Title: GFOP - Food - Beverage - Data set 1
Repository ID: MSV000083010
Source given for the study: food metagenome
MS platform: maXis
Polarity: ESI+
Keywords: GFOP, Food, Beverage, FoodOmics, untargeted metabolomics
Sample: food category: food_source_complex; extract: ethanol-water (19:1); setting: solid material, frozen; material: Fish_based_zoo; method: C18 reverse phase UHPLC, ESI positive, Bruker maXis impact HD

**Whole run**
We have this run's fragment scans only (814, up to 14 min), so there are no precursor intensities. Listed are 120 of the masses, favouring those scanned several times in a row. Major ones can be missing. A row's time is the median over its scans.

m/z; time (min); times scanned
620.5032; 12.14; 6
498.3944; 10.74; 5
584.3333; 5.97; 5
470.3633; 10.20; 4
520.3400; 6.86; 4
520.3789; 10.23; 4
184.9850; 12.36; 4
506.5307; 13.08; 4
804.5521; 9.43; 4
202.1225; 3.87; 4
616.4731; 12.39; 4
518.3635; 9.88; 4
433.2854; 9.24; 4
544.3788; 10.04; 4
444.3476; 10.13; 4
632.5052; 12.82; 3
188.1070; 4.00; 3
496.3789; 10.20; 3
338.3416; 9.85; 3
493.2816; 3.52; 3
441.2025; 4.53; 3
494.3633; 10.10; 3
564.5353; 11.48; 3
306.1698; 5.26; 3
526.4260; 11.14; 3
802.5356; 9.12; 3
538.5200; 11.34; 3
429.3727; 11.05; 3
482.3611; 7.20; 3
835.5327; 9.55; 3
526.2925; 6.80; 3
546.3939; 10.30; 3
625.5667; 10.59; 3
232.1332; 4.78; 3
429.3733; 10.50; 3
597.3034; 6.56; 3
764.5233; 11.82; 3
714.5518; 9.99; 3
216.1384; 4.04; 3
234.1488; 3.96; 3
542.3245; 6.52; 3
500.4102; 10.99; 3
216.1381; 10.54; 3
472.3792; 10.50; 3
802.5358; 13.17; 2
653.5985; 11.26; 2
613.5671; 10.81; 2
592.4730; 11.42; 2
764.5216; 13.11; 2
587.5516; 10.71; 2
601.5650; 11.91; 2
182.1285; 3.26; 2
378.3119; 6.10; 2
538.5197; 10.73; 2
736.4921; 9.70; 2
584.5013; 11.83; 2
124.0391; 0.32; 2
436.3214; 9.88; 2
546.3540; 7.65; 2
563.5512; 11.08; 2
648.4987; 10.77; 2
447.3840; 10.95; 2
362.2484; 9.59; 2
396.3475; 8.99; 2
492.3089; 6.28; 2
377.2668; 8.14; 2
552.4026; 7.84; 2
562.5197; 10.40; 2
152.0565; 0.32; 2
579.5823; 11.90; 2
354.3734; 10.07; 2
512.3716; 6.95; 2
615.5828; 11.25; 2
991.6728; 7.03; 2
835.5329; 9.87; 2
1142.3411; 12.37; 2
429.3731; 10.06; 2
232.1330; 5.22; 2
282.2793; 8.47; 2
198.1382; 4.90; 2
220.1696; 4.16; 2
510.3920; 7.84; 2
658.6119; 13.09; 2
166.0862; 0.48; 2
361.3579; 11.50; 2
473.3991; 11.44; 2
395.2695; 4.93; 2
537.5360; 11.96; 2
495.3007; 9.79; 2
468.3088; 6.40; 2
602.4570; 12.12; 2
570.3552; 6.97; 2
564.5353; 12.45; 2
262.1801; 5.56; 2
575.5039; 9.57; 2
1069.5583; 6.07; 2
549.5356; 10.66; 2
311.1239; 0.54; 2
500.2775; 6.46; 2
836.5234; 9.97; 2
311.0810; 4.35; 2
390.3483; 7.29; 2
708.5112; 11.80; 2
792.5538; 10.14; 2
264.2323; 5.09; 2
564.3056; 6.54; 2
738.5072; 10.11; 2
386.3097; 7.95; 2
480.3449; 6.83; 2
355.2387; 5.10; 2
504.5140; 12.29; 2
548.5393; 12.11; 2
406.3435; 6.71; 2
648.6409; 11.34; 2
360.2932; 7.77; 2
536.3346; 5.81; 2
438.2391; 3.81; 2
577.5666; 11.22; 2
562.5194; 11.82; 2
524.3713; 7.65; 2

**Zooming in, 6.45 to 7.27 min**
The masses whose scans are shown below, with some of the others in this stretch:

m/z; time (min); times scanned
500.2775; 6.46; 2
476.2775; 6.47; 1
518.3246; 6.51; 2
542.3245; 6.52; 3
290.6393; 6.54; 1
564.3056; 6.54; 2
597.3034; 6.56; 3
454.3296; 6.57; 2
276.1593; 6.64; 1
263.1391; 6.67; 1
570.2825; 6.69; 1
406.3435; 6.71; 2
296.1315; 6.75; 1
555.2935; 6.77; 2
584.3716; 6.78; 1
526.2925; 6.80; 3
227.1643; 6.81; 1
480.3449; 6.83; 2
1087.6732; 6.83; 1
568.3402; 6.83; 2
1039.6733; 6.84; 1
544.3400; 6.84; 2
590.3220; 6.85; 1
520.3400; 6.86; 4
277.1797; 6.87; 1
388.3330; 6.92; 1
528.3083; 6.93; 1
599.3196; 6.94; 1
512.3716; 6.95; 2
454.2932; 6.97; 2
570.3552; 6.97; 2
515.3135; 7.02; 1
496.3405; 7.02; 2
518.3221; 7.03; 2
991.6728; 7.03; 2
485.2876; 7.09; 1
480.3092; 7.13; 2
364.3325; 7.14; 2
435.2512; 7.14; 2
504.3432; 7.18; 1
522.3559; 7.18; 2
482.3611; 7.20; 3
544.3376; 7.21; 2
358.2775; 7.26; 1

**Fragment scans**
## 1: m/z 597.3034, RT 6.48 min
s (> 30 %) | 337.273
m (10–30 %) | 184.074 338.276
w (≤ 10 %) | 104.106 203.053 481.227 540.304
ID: A weak lead: LPI 18:2, C27H49O12P, [M+H]+.
Fragment ions:
337.273 C21H37O3+

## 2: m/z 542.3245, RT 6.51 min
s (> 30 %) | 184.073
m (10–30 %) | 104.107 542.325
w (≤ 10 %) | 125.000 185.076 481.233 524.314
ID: Fragments are those of a lysophosphatidylcholine. Mass fits LPC 20:5, C28H48NO7P, as [M+H]+. The chain is known only by its carbons and double bonds.
Fragment ions:
104.107 C5H14NO+
125.000 C2H6O4P+
184.073 C5H15NO4P+
524.314 C28H47NO6P+
542.325 precursor

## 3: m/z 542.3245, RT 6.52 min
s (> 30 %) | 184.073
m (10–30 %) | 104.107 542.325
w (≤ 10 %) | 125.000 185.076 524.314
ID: Fragments are those of a lysophosphatidylcholine. Mass fits LPC 20:5, C28H48NO7P, as [M+H]+. Double-bond position and branching are not determined.
Fragment ions:
104.107 C5H14NO+
125.000 C2H6O4P+
184.073 C5H15NO4P+
524.314 C28H47NO6P+
542.325 precursor

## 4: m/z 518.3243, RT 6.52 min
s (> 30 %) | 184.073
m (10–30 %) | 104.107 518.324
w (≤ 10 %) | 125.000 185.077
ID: lysophosphatidylcholine; LPC 18:3; C26H48NO7P; [M+H]+.
Fragment ions:
104.107 C5H14NO+
125.000 C2H6O4P+
184.073 C5H15NO4P+
518.324 precursor

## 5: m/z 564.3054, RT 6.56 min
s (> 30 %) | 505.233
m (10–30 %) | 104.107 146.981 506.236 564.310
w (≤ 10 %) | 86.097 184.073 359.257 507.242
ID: Comes out with scan 2, and together they fit one molecule, C28H48NO7P, as [M+H]+ there and [M+Na]+ here. Probably LPC 20:5, C28H48NO7P, as [M+Na]+.
Fragment ions:
86.097 C5H12N+
104.107 C5H14NO+
146.981 C2H5NaO4P+
505.233 C25H39NaO7P+
564.310 precursor

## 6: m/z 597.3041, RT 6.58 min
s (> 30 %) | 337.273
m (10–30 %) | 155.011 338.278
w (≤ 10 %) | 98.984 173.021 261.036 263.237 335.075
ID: A weak lead: LPI 18:2, C27H49O12P, [M+H]+.
Fragment ions:
98.984 H4O4P+
155.011 C3H8O5P+
173.021 C3H10O6P+
261.036 C6H14O9P+
263.237 C18H31O+
335.075 C9H20O11P+
337.273 C21H37O3+

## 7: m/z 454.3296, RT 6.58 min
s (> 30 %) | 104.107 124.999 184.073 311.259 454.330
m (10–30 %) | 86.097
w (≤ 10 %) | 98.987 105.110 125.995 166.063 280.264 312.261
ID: Probably LPC O-14:0, C22H48NO6P, as [M+H]+.
Fragment ions:
86.097 C5H12N+
104.107 C5H14NO+
125.995 CH5NO4P+
166.063 C5H13NO3P+
184.073 C5H15NO4P+
311.259 C19H35O3+
454.330 precursor

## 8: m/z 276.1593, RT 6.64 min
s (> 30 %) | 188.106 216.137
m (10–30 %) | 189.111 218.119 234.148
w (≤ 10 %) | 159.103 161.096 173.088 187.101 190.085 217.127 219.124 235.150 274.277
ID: The ion is C16H22NO3+.
Fragment ions:
161.096 C11H13O+
188.106 C12H14NO+
216.137 C14H18NO+
234.148 C14H20NO2+

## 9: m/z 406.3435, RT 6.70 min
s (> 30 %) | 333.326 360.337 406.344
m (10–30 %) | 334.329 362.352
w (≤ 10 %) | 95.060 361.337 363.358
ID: Ion C24H44N3O2+, likely [M+H]+ of C24H43N3O2; structure open. Likely class: Carboxylic acids and derivatives.
Fragment ions:
95.060 C5H7N2+
333.326 C22H41N2+
360.337 C23H42N3+
362.352 C23H44N3+
406.344 precursor

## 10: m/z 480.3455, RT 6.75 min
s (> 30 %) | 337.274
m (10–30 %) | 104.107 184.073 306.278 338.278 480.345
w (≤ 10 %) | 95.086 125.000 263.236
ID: A weak lead: LPE O-19:1, C24H50NO6P, [M+H]+.
Fragment ions:
95.086 C7H11+
104.107 C5H14NO+
125.000 C2H6O4P+
184.073 C5H15NO4P+
263.236 C18H31O+
337.274 C21H37O3+
480.345 precursor

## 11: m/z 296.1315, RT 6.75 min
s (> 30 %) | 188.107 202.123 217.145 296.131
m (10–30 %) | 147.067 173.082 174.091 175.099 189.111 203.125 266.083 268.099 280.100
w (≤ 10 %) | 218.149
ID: Neutral losses: C2H4 to 268.099. Tentative formulas, best first: C15H22NO3S+, score 0.64. Top candidate: [M+H]+ of C15H21NO3S. Assuming C15H22NO3S+: fragments: 280.100 C14H18NO3S+, 202.123 C13H16NO+, 188.107 C12H14NO+, 174.091 C11H12NO+. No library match.

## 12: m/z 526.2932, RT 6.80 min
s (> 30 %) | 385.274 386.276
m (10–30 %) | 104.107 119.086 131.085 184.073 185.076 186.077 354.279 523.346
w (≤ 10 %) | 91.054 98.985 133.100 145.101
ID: The ion is C27H45NO7P+. A better scan would help confirm this.
Fragment ions:
91.054 C7H7+
98.985 H4O4P+
104.107 C5H14NO+
119.086 C9H11+
131.085 C10H11+
145.101 C11H13+
184.073 C5H15NO4P+
354.279 C24H36NO+
385.274 C25H37O3+

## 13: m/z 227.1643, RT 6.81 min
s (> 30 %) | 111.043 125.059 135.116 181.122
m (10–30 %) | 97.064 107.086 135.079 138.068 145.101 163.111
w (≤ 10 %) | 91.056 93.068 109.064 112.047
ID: Ion C13H23O3+, likely [M+H]+ of C13H22O3; structure open.
Fragment ions:
97.064 C6H9O+
107.086 C8H11+
109.064 C7H9O+
111.043 C6H7O2+
125.059 C7H9O2+
135.116 C10H15+
138.068 C8H10O2+•
145.101 C11H13+
163.111 C11H15O+
181.122 C11H17O2+

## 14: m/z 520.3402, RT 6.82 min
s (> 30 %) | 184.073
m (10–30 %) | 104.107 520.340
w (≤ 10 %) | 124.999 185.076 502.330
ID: Level 3: LPC 18:2 | C26H50NO7P | [M+H]+. The chain is known only by its carbons and double bonds.
Fragment ions:
104.107 C5H14NO+
124.999 C2H6O4P+
184.073 C5H15NO4P+
502.330 C26H49NO6P+
520.340 precursor

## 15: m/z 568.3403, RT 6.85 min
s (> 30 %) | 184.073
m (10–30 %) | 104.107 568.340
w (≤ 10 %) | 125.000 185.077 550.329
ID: lysophosphatidylcholine; LPC 22:6; C30H50NO7P; [M+H]+. Double-bond position and branching are not determined.
Fragment ions:
104.107 C5H14NO+
125.000 C2H6O4P+
184.073 C5H15NO4P+
550.329 C30H49NO6P+
568.340 precursor

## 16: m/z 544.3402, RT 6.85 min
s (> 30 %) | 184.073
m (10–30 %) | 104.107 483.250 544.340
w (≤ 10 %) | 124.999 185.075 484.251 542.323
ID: Probably LPC 20:4, C28H50NO7P, as [M+H]+.
Fragment ions:
104.107 C5H14NO+
124.999 C2H6O4P+
184.073 C5H15NO4P+
544.340 precursor

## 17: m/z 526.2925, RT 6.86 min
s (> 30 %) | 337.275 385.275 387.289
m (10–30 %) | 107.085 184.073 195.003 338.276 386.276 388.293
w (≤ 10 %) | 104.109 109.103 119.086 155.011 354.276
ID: The ion is C27H45NO7P+. Likely class: Glycerophospholipids.
Fragment ions:
107.085 C8H11+
119.086 C9H11+
184.073 C5H15NO4P+
385.275 C25H37O3+
387.289 C25H39O3+

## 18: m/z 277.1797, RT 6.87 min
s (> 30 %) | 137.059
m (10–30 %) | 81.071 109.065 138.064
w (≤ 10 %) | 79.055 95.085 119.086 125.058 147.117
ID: The ion is C17H25O3+. Likely class: Phenols. A better scan would help confirm this.
Chance of each structure:
6-Gingerol, CCCCCC(O)CC(=O)CCc1ccc(O)c(OC)c1 as [M+H-H2O]+ (0.29)
shogaol, CCCCCC=CC(=O)CCc1ccc(O)c(OC)c1 as [M+H]+ (0.23)
other (0.48)
Fragment ions:
79.055 C6H7+
95.085 C7H11+
109.065 C7H9O+
119.086 C9H11+
137.059 C8H9O2+
147.117 C11H15+

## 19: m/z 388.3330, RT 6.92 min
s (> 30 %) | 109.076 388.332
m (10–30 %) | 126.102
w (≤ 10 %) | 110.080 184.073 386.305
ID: By mass alone: 126.102 C6H12N3+, 109.076 C6H9N2+. Tentative formulas, best first: C24H42N3O+, score 0.47. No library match.

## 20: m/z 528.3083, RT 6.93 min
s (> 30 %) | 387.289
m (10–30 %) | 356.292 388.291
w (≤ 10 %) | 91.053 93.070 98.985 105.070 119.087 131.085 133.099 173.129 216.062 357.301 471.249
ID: The ion is C27H47NO7P+. Likely class: Glycerophospholipids.
Fragment ions:
91.053 C7H7+
93.070 C7H9+
105.070 C8H9+
131.085 C10H11+
216.062 C5H15NO6P+
357.301 C21H41O4+
387.289 C25H39O3+
471.249 C24H40O7P+

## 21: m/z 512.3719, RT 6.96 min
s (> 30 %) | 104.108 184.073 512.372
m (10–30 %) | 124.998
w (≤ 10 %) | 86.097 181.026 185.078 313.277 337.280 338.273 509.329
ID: Ion C25H55NO7P+, likely [M+H]+ of C25H54NO7P; structure open. Likely class: Glycerophospholipids.
Chance of each structure for C25H54NO7P [M+H]+:
1-O-(2-methoxyhexadecyl)-glycerol-3-phosphocholine, CCCCCCCCCCCCCCC(COCC(O)COP(=O)([O-])OCC[N+](C)(C)C)OC (0.47)
other (0.53)
Fragment ions:
86.097 C5H12N+
104.108 C5H14NO+
181.026 C5H10O5P+
184.073 C5H15NO4P+
512.372 precursor

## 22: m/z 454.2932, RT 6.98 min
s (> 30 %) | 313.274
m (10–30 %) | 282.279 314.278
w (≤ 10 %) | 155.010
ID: lysophosphatidylethanolamine; LPE 16:0; C21H44NO7P; [M+H]+. The spectrum gives chain length, not branching or attachment site.
Fragment ions:
155.010 C3H8O5P+
282.279 C18H36NO+
313.274 C19H37O3+

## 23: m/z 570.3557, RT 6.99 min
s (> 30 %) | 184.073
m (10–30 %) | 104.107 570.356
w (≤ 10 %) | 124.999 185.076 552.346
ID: lysophosphatidylcholine; LPC 22:5; C30H52NO7P; [M+H]+.
Fragment ions:
104.107 C5H14NO+
124.999 C2H6O4P+
184.073 C5H15NO4P+
552.346 C30H51NO6P+
570.356 precursor

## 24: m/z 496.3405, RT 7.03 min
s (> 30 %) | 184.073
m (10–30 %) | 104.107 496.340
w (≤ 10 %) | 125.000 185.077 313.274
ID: Level 3: LPC 16:0 | C24H50NO7P | [M+H]+. Branching and the place of the chain on the backbone are not determined.
Fragment ions:
104.107 C5H14NO+
125.000 C2H6O4P+
184.073 C5H15NO4P+
313.274 C19H37O3+
496.340 precursor

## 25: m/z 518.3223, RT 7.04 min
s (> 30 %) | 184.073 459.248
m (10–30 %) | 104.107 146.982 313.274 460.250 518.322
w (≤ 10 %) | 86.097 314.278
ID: Appears at about the same time as scan 24, and the two masses fit one molecule, C24H50NO7P, as [M+H]+ there and [M+Na]+ here. Tentative: LPC 16:0 (C24H50NO7P, [M+Na]+). The spectrum gives chain length, not branching or attachment site.
Fragment ions:
86.097 C5H12N+
104.107 C5H14NO+
146.982 C2H5NaO4P+
313.274 C19H37O3+
459.248 C21H41NaO7P+

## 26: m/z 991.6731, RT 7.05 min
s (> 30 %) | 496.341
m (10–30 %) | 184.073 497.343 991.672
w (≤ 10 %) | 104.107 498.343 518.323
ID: Elutes with scan 24, and together they fit one molecule, C24H50NO7P, as [M+H]+ there and [2M+H]+ here. So this ion is probably C48H101N2O14P2+.
Fragment ions:
104.107 C5H14NO+
184.073 C5H15NO4P+
518.323 C26H49NO7P+
991.672 precursor

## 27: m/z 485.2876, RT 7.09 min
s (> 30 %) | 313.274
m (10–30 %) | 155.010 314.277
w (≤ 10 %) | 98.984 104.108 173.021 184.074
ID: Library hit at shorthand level: LPG 16:0 | C22H45O9P | [M+H]+.
Fragment ions:
155.010 C3H8O5P+
173.021 C3H10O6P+
313.274 C19H37O3+

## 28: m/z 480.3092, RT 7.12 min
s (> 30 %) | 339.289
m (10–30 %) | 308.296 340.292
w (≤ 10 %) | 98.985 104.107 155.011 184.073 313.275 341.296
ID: The ion is C23H47NO7P+. Likely class: Glycerophospholipids.
Fragment ions:
98.985 H4O4P+
104.107 C5H14NO+
155.011 C3H8O5P+
184.073 C5H15NO4P+
308.296 C20H38NO+
339.289 C21H39O3+

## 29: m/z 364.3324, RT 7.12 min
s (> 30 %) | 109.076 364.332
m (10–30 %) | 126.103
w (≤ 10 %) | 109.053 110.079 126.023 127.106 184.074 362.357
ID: Ion C22H42N3O+, likely [M+H]+ of C22H41N3O; structure open. Likely class: Fatty Acyls.
Chance of each structure for C22H41N3O [M+H]+:
CCCCCCCCCCCCCCCC(=O)NCCc1cncn1C (in silico) (0.10)
CCCCCCCCCCCCCCCC(=O)N(C)CCc1c[nH]cn1 (in silico) (0.03)
other (0.87)
Fragment ions:
109.076 C6H9N2+
126.103 C6H12N3+
364.332 precursor

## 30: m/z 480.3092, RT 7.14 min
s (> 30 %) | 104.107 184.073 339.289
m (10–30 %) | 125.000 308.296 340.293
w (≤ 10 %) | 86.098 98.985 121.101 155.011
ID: The ion is C23H47NO7P+. Likely class: Glycerophospholipids.
Fragment ions:
98.985 H4O4P+
104.107 C5H14NO+
121.101 C9H13+
125.000 C2H6O4P+
155.011 C3H8O5P+
184.073 C5H15NO4P+
308.296 C20H38NO+
339.289 C21H39O3+

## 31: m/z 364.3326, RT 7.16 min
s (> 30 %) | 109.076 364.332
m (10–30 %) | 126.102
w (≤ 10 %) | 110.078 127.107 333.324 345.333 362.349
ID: Ion C22H42N3O+, likely [M+H]+ of C22H41N3O; structure open.
Chance of each structure for C22H41N3O [M+H]+:
CCCCCCCCCCCCCCCC(=O)NCCc1cncn1C (in silico) (0.10)
CCCCCCCCCCCCCCCC(=O)N(C)CCc1c[nH]cn1 (in silico) (0.03)
other (0.87)
Fragment ions:
109.076 C6H9N2+
126.102 C6H12N3+
364.332 precursor

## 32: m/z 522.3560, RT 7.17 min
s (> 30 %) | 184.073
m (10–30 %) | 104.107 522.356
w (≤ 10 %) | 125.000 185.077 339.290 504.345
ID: Lipid: LPC 18:1 (C26H52NO7P, [M+H]+).
Fragment ions:
104.107 C5H14NO+
125.000 C2H6O4P+
184.073 C5H15NO4P+
339.290 C21H39O3+
504.345 C26H51NO6P+
522.356 precursor

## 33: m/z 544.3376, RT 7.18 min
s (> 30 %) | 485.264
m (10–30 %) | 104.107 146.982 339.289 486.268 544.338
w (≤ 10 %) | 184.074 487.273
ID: Elutes with scan 32, and the two masses fit one molecule, C26H52NO7P, as [M+H]+ there and [M+Na]+ here. So this ion is probably C26H52NNaO7P+.
Fragment ions:
104.107 C5H14NO+
146.982 C2H5NaO4P+
339.289 C21H39O3+
485.264 C23H43NaO7P+
544.338 precursor

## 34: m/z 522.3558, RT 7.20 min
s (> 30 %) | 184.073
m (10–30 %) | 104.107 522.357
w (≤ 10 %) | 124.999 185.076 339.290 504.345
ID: LPC 18:1, C26H52NO7P, [M+H]+; lysophosphatidylcholine by its class-specific fragments.
Fragment ions:
104.107 C5H14NO+
124.999 C2H6O4P+
184.073 C5H15NO4P+
339.290 C21H39O3+
504.345 C26H51NO6P+
522.357 precursor

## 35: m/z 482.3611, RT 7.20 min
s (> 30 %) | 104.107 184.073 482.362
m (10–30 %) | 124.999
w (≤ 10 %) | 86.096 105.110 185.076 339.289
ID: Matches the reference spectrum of LPC O-16:0: C24H52NO6P, ion [M+H]+. Branching and the place of the chain on the backbone are not determined. Compound class: ether lysophosphatidylcholine.
Fragment ions:
86.096 C5H12N+
104.107 C5H14NO+
124.999 C2H6O4P+
184.073 C5H15NO4P+
482.362 precursor

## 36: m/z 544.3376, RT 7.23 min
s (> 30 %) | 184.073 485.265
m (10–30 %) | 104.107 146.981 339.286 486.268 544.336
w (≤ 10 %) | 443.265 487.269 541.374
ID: Comes out with scan 32, and together they fit one molecule, C26H52NO7P, as [M+H]+ there and [M+Na]+ here. The ion is then C26H52NNaO7P+.
Fragment ions:
104.107 C5H14NO+
146.981 C2H5NaO4P+
339.286 C19H40NaO3+
485.265 C23H43NaO7P+
544.336 precursor

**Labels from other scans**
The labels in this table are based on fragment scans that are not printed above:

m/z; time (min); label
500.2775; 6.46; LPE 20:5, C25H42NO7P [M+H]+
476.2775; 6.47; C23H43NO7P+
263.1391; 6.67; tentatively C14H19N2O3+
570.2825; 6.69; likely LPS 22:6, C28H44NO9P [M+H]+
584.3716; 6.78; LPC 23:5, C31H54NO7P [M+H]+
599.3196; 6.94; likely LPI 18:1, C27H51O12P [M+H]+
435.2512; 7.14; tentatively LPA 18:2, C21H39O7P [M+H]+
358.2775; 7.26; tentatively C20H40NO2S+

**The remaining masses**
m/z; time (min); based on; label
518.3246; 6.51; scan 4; LPC 18:3, C26H48NO7P [M+H]+
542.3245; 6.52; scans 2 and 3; LPC 20:5, C28H48NO7P [M+H]+
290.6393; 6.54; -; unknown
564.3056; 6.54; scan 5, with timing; probably [M+Na]+ of the molecule that gives 542.3245 (LPC 20:5)
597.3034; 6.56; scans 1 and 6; tentatively LPI 18:2, C27H49O12P [M+H]+
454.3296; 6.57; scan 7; likely LPC O-14:0, C22H48NO6P [M+H]+
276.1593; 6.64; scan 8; C16H22NO3+
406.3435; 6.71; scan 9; probably C24H43N3O2 [M+H]+
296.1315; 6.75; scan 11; unknown
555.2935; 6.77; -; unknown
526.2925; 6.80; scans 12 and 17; probably C27H45NO7P+
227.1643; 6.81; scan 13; probably C13H22O3 [M+H]+
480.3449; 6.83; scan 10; tentatively LPE O-19:1, C24H50NO6P [M+H]+
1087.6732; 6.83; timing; probably [2M+H]+ of the molecule that gives 544.3400 (likely LPC 20:4)
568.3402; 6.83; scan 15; LPC 22:6, C30H50NO7P [M+H]+
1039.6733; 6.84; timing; probably [2M+H]+ of the molecule that gives 520.3400 (LPC 18:2)
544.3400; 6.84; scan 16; likely LPC 20:4, C28H50NO7P [M+H]+
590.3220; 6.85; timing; probably [M+Na]+ of the molecule that gives 568.3402 (LPC 22:6)
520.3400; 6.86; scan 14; LPC 18:2, C26H50NO7P [M+H]+
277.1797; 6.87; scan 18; probably C17H25O3+
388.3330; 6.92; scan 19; unknown
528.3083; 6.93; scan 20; C27H47NO7P+
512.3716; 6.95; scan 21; probably C25H54NO7P [M+H]+
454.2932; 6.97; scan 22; LPE 16:0, C21H44NO7P [M+H]+
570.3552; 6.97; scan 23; LPC 22:5, C30H52NO7P [M+H]+
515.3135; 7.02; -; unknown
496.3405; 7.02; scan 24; LPC 16:0, C24H50NO7P [M+H]+
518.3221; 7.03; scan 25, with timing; probably [M+Na]+ of the molecule that gives 496.3405 (LPC 16:0)
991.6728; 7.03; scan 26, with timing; probably [2M+H]+ of the molecule that gives 496.3405 (LPC 16:0)
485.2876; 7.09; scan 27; putatively LPG 16:0, C22H45O9P [M+H]+
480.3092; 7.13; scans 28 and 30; C23H47NO7P+
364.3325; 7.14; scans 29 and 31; probably C22H41N3O [M+H]+
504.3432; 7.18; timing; probably [M+Na]+ of the molecule that gives 482.3611 (putatively LPC O-16:0)
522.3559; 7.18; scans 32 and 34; LPC 18:1, C26H52NO7P [M+H]+
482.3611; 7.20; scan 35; putatively LPC O-16:0, C24H52NO6P [M+H]+
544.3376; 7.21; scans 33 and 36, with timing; probably [M+Na]+ of the molecule that gives 522.3559 (LPC 18:1)

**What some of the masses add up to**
- At 6.52 min, 2 masses probably come from one molecule, LPC 20:5 (C28H48NO7P): 542.3245 [M+H]+ and 564.3056 [M+Na]+.
- At 6.83 min, 2 masses probably come from one molecule, LPC 22:6 (C30H50NO7P): 568.3402 [M+H]+ and 590.3220 [M+Na]+.
- At 6.84 min, 2 masses probably come from one molecule, likely LPC 20:4 (C28H50NO7P): 544.3400 [M+H]+ and 1087.6732 [2M+H]+.
- At 6.86 min, 2 masses probably come from one molecule, LPC 18:2 (C26H50NO7P): 520.3400 [M+H]+ and 1039.6733 [2M+H]+.
- At 7.02 min, 3 masses probably come from one molecule, LPC 16:0 (C24H50NO7P): 496.3405 [M+H]+, 518.3221 [M+Na]+ and 991.6728 [2M+H]+.
- At 7.18 min, 2 masses probably come from one molecule, LPC 18:1 (C26H52NO7P): 522.3559 [M+H]+ and 544.3376 [M+Na]+.
- At 7.20 min, 2 masses probably come from one molecule, putatively LPC O-16:0 (C24H52NO6P): 482.3611 [M+H]+ and 504.3432 [M+Na]+.